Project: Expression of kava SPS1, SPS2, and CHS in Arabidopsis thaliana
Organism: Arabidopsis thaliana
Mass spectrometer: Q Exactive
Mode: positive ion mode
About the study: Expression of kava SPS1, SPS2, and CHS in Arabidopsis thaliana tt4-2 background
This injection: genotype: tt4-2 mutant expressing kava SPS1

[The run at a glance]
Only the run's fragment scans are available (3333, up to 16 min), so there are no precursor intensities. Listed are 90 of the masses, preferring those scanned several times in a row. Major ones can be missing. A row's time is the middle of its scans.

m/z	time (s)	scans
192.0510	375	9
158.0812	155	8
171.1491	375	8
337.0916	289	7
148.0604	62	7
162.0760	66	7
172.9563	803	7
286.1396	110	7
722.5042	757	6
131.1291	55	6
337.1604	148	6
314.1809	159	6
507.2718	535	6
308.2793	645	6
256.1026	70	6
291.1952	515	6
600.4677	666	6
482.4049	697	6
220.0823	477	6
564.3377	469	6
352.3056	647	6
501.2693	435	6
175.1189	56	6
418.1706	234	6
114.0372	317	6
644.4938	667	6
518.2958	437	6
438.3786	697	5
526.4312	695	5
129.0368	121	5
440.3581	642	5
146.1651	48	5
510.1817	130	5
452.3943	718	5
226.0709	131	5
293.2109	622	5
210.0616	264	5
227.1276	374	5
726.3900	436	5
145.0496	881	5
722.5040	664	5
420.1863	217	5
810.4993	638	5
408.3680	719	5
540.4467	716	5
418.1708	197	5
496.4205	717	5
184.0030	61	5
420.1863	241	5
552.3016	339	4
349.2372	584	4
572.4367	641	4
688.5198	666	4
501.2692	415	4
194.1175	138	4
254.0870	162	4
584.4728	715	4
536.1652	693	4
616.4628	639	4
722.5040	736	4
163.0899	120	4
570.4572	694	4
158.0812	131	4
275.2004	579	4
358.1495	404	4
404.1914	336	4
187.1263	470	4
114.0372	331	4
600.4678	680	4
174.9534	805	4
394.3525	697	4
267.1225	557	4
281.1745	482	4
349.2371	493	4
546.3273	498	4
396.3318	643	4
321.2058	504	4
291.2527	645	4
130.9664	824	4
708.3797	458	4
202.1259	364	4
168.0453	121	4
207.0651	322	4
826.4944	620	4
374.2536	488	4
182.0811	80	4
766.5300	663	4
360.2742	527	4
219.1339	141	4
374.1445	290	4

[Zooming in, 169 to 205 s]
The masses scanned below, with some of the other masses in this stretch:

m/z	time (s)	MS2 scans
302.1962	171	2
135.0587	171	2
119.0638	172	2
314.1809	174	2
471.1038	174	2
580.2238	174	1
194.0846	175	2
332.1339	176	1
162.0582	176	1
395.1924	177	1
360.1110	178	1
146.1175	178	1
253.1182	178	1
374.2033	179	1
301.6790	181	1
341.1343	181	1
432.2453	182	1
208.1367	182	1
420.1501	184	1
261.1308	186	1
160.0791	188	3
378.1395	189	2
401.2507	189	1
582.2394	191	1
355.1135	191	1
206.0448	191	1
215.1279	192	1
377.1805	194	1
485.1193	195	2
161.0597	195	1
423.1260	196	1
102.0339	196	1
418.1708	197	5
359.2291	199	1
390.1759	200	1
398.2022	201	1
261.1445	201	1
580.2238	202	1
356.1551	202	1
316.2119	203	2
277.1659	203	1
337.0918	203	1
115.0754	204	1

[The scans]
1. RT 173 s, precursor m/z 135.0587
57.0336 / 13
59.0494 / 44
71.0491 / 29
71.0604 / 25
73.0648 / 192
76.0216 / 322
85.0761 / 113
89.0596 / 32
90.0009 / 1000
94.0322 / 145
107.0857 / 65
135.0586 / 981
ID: Ion C4H11N2OS+, likely [M+H]+ of C4H10N2OS; structure open. Estimated probability 0.99.
Peak assignments:
59.0494 = C3H7O+ loss of CH4N2S
73.0648 = C4H9O+ loss of H2N2S
76.0216 = C2H6NS+ loss of C2H5NO
85.0761 = C4H9N2+ loss of H2OS
90.0009 = C2H4NOS+ loss of C2H7N
94.0322 = C2H8NOS+ loss of C2H3N
135.0586 = C4H11N2OS+ precursor

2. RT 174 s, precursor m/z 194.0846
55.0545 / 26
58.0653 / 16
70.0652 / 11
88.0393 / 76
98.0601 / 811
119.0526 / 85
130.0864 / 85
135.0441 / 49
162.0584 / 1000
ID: Ion C7H16NO3S+, likely [M+H]+ of C7H15NO3S; structure open. Estimated probability 0.97.
Peak assignments:
88.0393 = C3H6NO2+
98.0601 = C5H8NO+
119.0526 = C5H11OS+ loss of C2H5NO2
130.0864 = C6H12NO2+ loss of CH4OS
162.0584 = C6H12NO2S+ loss of CH4O
Chance of each structure for C7H15NO3S [M+H]+:
COC(=O)NCCCC[S+](C)[O-] (in silico) 15%
other 85%

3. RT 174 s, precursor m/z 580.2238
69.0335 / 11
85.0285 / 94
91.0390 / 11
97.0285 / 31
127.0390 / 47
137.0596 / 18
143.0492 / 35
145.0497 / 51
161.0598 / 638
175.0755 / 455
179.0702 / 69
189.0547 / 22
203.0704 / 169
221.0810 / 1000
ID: Ion C24H38NO15+, likely [M+NH4]+ of C24H34O15; structure open. Estimated probability 0.99.
Peak assignments:
85.0285 = C4H5O2+
127.0390 = C6H7O3+
145.0497 = C6H9O4+
161.0598 = C10H9O2+
175.0755 = C11H11O2+
179.0702 = C10H11O3+
203.0704 = C12H11O3+
221.0810 = C12H13O4+

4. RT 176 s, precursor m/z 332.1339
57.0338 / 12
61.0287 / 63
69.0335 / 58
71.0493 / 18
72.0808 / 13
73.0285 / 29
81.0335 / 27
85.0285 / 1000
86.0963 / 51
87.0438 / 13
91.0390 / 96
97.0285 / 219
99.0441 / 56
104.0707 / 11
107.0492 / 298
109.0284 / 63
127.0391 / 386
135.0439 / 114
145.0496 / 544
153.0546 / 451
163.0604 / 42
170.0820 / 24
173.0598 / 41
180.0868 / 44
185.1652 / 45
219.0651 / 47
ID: Ion formula C14H22NO8+; adduct and structure open. Estimated probability 1.00.
Peak assignments:
61.0287 = C2H5O2+
69.0335 = C4H5O+
85.0285 = C4H5O2+
91.0390 = C3H7O3+
97.0285 = C5H5O2+
99.0441 = C5H7O2+
107.0492 = C7H7O+
109.0284 = C6H5O2+
127.0391 = C6H7O3+
135.0439 = C8H7O2+
145.0496 = C6H9O4+
153.0546 = C8H9O3+
163.0604 = C6H11O5+
173.0598 = C11H9O2+
180.0868 = C6H14NO5+
219.0651 = C12H11O4+

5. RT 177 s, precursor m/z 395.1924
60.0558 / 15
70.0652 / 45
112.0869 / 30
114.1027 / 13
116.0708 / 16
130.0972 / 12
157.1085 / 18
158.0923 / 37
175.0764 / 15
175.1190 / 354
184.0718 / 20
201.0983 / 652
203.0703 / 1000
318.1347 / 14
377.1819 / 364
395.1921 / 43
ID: Ion C18H27N4O6+, likely [M+H]+ of C18H26N4O6; structure open. Estimated probability 0.95. Class: Carboxylic acids and derivatives.
Peak assignments:
70.0652 = C4H8N+
175.1190 = C6H15N4O2+
201.0983 = C7H13N4O3+
203.0703 = C12H11O3+
377.1819 = C18H25N4O5+ loss of H2O
395.1921 = C18H27N4O6+ precursor
Chance of each structure for C18H26N4O6 [M+H]+:
COc1cc(C=CC(O)CC(=O)NC(CCCNC(=N)N)C(=O)O)ccc1O (in silico) 15%
other 85%

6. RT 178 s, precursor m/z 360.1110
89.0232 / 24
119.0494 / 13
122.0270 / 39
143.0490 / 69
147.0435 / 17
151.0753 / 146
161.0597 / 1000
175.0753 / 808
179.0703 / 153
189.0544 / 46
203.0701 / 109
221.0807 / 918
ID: Precursor ion composition C15H22NO7S+; no structure assigned.
Peak assignments:
143.0490 = C10H7O+
151.0753 = C9H11O2+
161.0597 = C10H9O2+
175.0753 = C11H11O2+
179.0703 = C10H11O3+
189.0544 = C11H9O3+
203.0701 = C12H11O3+
221.0807 = C12H13O4+

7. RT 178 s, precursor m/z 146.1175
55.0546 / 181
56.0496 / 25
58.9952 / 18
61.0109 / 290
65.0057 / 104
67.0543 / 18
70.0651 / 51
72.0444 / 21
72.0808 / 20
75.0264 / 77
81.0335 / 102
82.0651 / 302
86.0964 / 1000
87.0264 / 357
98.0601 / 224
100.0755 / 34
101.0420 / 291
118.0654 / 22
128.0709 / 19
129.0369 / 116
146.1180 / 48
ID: Ion formula C7H16NO2+; adduct and structure open. Estimated probability 1.00. Class: Carboxylic acids and derivatives.
Peak assignments:
55.0546 = C4H7+ loss of C3H9NO2
70.0651 = C4H8N+ loss of C3H8O2
82.0651 = C5H8N+
86.0964 = C5H12N+ loss of C2H4O2
98.0601 = C5H8NO+
146.1180 = C7H16NO2+ precursor

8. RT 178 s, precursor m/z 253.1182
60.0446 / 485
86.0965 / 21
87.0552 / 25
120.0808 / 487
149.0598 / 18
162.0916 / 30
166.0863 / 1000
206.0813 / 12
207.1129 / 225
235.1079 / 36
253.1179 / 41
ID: [M+H]+ of C12H16N2O4. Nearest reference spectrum Ser-phe, NC(CO)C(=O)NC(Cc1ccccc1)C(=O)O; the fit is partial, so an isomer is as likely.
Peak assignments:
60.0446 = C2H6NO+
86.0965 = C5H12N+
87.0552 = C3H7N2O+
120.0808 = C8H10N+
149.0598 = C9H9O2+
162.0916 = C10H12NO+ loss of C2H5NO3
166.0863 = C9H12NO2+ loss of C3H5NO2
207.1129 = C11H15N2O2+ loss of CH2O2
235.1079 = C12H15N2O3+ loss of H2O
253.1179 = C12H17N2O4+ precursor

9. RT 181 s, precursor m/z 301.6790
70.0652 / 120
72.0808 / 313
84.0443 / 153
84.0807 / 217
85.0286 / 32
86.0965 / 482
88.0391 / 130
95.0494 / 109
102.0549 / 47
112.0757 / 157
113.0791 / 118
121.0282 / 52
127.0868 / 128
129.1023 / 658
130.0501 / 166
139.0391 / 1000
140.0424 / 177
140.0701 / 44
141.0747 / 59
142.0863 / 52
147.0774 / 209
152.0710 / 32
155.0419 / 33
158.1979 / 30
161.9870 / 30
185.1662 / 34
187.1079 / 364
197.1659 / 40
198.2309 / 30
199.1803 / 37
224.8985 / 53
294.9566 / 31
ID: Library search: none. No confident formula. Small ions: 95.0494 C6H7O+, 88.0391 C3H6NO2+, 86.0965 C5H12N+, 84.0807 C5H10N+, 84.0443 C4H6NO+, 72.0808 C4H10N+, 70.0652 C4H8N+. Possible markers: 86.0965 (leucine or isoleucine immonium), 84.0807 (lysine or pipecolate immonium), 84.0443 (glutamate or glutamine fragment).

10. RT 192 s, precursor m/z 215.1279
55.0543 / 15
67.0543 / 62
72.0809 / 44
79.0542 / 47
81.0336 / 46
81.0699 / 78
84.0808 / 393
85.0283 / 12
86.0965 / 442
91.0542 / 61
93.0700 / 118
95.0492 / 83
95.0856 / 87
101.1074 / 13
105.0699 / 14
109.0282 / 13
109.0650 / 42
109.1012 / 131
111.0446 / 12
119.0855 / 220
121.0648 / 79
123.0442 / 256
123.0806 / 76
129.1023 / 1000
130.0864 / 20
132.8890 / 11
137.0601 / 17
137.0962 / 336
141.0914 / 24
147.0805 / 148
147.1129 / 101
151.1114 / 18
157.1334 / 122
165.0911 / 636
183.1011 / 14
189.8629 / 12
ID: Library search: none. No confident formula. Small ions: 157.1334 C8H17N2O+, 147.1129 C6H15N2O2+, 137.0962 C9H13O+, 123.0806 C8H11O+, 109.1012 C8H13+, 95.0856 C7H11+, 95.0492 C6H7O+, 93.0700 C7H9+, 86.0965 C5H12N+, 84.0808 C5H10N+, 81.0699 C6H9+, 67.0543 C5H7+. Possible markers: 86.0965 (leucine or isoleucine immonium), 84.0808 (lysine or pipecolate immonium).

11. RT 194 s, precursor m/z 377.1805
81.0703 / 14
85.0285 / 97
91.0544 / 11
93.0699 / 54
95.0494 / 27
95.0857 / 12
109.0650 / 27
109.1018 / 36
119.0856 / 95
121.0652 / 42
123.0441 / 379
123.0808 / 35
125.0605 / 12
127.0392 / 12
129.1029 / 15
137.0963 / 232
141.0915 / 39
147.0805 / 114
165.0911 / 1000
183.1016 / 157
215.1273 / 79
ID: Tentative composition C17H29O9+. Estimated probability 0.83.
Peak assignments:
85.0285 = C4H5O2+
93.0699 = C7H9+
119.0856 = C9H11+
121.0652 = C8H9O+
123.0441 = C7H7O2+
137.0963 = C9H13O+
147.0805 = C10H11O+
165.0911 = C10H13O2+
183.1016 = C10H15O3+
215.1273 = C11H19O4+

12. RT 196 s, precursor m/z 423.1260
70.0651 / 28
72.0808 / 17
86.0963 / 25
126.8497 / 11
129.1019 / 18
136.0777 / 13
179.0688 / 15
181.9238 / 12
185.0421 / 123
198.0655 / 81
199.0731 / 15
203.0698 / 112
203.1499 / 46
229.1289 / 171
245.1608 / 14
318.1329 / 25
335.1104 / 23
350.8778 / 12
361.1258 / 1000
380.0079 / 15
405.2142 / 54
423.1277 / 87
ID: Ion C18H24NaO10+, likely [M+Na]+ of C18H24O10; structure open. Estimated probability 0.88.
Peak assignments:
185.0421 = C6H10NaO5+
203.0698 = C12H11O3+
361.1258 = C17H22NaO7+ loss of CH2O3
423.1277 = C18H24NaO10+ precursor

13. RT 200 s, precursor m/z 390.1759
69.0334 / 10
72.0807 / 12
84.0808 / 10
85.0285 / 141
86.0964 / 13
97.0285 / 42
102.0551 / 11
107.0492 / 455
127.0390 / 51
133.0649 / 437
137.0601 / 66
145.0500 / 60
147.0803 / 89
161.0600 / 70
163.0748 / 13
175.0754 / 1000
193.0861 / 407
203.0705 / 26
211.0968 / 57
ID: Ion C17H28NO9+, likely [M+NH4]+ of C17H24O9; structure open. Estimated probability 0.99. Class: Fatty Acyls.
Peak assignments:
85.0285 = C4H5O2+
97.0285 = C5H5O2+
107.0492 = C7H7O+
127.0390 = C6H7O3+
133.0649 = C9H9O+
137.0601 = C8H9O2+
145.0500 = C6H9O4+
147.0803 = C10H11O+
161.0600 = C10H9O2+
175.0754 = C11H11O2+
193.0861 = C11H13O3+
211.0968 = C11H15O4+

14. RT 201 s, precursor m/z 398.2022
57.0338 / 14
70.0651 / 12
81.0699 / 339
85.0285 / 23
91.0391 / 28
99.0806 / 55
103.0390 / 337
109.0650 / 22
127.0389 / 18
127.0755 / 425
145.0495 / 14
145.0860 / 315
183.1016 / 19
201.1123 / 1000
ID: Ion C16H32NO10+, likely [M+NH4]+ of C16H28O10; structure open. Estimated probability 0.83.
Peak assignments:
81.0699 = C6H9+
99.0806 = C6H11O+
103.0390 = C4H7O3+
127.0755 = C7H11O2+
145.0860 = C7H13O3+
201.1123 = C10H17O4+

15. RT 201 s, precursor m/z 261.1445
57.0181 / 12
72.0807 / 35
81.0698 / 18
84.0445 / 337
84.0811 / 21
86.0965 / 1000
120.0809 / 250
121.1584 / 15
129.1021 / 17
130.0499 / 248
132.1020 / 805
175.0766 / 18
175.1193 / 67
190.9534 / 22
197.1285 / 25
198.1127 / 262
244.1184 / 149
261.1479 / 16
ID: C11H20N2O5, seen as [M+H]+. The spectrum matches gamma-Glutamylleucine, CC(C)CC(N=C(O)CCC(N)C(=O)O)C(=O)O (MSI level 2). Stereochemistry is not determined. (Organic acids and derivatives / Carboxylic acids and derivatives).
Peak assignments:
84.0445 = C4H6NO+
86.0965 = C5H12N+
130.0499 = C5H8NO3+
132.1020 = C6H14NO2+
198.1127 = C10H16NO3+ loss of CH5NO2
244.1184 = C11H18NO5+ loss of NH3

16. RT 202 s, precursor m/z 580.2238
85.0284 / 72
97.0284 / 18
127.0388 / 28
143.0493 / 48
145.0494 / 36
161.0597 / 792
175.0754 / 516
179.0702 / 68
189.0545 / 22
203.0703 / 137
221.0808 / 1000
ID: Ion C24H38NO15+, likely [M+NH4]+ of C24H34O15; structure open. Estimated probability 0.99.
Peak assignments:
85.0284 = C4H5O2+
143.0493 = C10H7O+
161.0597 = C10H9O2+
175.0754 = C11H11O2+
179.0702 = C10H11O3+
203.0703 = C12H11O3+
221.0808 = C12H13O4+

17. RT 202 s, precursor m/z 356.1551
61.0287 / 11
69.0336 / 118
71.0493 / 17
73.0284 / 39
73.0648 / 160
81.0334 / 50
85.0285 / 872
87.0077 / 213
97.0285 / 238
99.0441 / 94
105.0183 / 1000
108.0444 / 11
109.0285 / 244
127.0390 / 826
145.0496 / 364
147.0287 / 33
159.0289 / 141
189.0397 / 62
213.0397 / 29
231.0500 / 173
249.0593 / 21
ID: Ion C13H26NO10+, likely [M+NH4]+ of C13H22O10; structure open. Estimated probability 0.97.
Peak assignments:
69.0336 = C4H5O+
73.0648 = C4H9O+
81.0334 = C5H5O+
85.0285 = C4H5O2+
87.0077 = C3H3O3+
97.0285 = C5H5O2+
99.0441 = C5H7O2+
105.0183 = C3H5O4+
109.0285 = C6H5O2+
127.0390 = C6H7O3+
145.0496 = C6H9O4+
159.0289 = C6H7O5+
189.0397 = C7H9O6+

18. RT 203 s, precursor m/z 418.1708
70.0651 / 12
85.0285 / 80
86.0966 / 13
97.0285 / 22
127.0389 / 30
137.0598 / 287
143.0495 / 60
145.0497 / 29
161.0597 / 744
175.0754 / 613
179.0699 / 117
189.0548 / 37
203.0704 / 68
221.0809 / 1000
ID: Elutes with scan 12, and the two masses fit one molecule, C18H24O10, as [M+Na]+ there and [M+NH4]+ here. That would make the ion C18H28NO10+.
Peak assignments:
85.0285 = C4H5O2+
137.0598 = C8H9O2+
143.0495 = C10H7O+
161.0597 = C10H9O2+
175.0754 = C11H11O2+
179.0699 = C10H11O3+
203.0704 = C12H11O3+
221.0809 = C12H13O4+

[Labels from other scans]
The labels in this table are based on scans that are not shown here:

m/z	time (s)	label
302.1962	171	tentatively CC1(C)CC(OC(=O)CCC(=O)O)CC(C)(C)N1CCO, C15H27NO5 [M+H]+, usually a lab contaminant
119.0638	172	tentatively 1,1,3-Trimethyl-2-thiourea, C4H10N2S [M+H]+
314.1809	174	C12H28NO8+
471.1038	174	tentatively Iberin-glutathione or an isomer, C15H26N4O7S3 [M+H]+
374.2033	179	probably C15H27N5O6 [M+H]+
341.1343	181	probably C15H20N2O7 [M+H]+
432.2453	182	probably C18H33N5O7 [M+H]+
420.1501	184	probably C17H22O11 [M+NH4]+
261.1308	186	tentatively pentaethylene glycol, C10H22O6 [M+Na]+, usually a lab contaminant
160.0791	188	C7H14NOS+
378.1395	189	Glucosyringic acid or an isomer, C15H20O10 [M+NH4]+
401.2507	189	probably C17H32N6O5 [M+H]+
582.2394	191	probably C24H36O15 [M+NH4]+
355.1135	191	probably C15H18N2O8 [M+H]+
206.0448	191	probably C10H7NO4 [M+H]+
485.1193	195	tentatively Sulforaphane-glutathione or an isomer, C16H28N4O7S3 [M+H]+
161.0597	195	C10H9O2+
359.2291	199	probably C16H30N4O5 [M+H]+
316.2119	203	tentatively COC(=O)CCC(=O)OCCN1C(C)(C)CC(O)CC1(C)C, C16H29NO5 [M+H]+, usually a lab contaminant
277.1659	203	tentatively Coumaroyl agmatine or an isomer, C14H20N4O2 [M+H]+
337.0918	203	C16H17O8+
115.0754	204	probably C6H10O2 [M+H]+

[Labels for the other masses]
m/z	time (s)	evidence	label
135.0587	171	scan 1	probably C4H10N2OS [M+H]+
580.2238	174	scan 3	probably C24H34O15 [M+NH4]+
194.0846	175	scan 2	probably C7H15NO3S [M+H]+
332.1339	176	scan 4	C14H22NO8+
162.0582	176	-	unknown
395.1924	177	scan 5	probably C18H26N4O6 [M+H]+
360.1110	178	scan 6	C15H22NO7S+
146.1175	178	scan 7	C7H16NO2+
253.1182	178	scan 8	tentatively Ser-phe or an isomer, C12H16N2O4 [M+H]+
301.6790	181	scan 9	unknown
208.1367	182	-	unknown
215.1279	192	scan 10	unknown
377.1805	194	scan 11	tentatively C17H29O9+
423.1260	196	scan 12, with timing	probably [M+Na]+ of the molecule that gives 418.1708 (C18H24O10)
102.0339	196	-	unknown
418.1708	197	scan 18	probably C18H24O10 [M+NH4]+
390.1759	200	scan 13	probably C17H24O9 [M+NH4]+
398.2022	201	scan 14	probably C16H28O10 [M+NH4]+
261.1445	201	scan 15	putatively gamma-Glutamylleucine or an isomer, C11H20N2O5 [M+H]+
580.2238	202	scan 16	probably C24H34O15 [M+NH4]+
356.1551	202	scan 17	probably C13H22O10 [M+NH4]+

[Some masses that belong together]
- At 197 s, 2 masses probably come from one molecule, C18H24O10: 418.1708 [M+NH4]+ and 423.1260 [M+Na]+.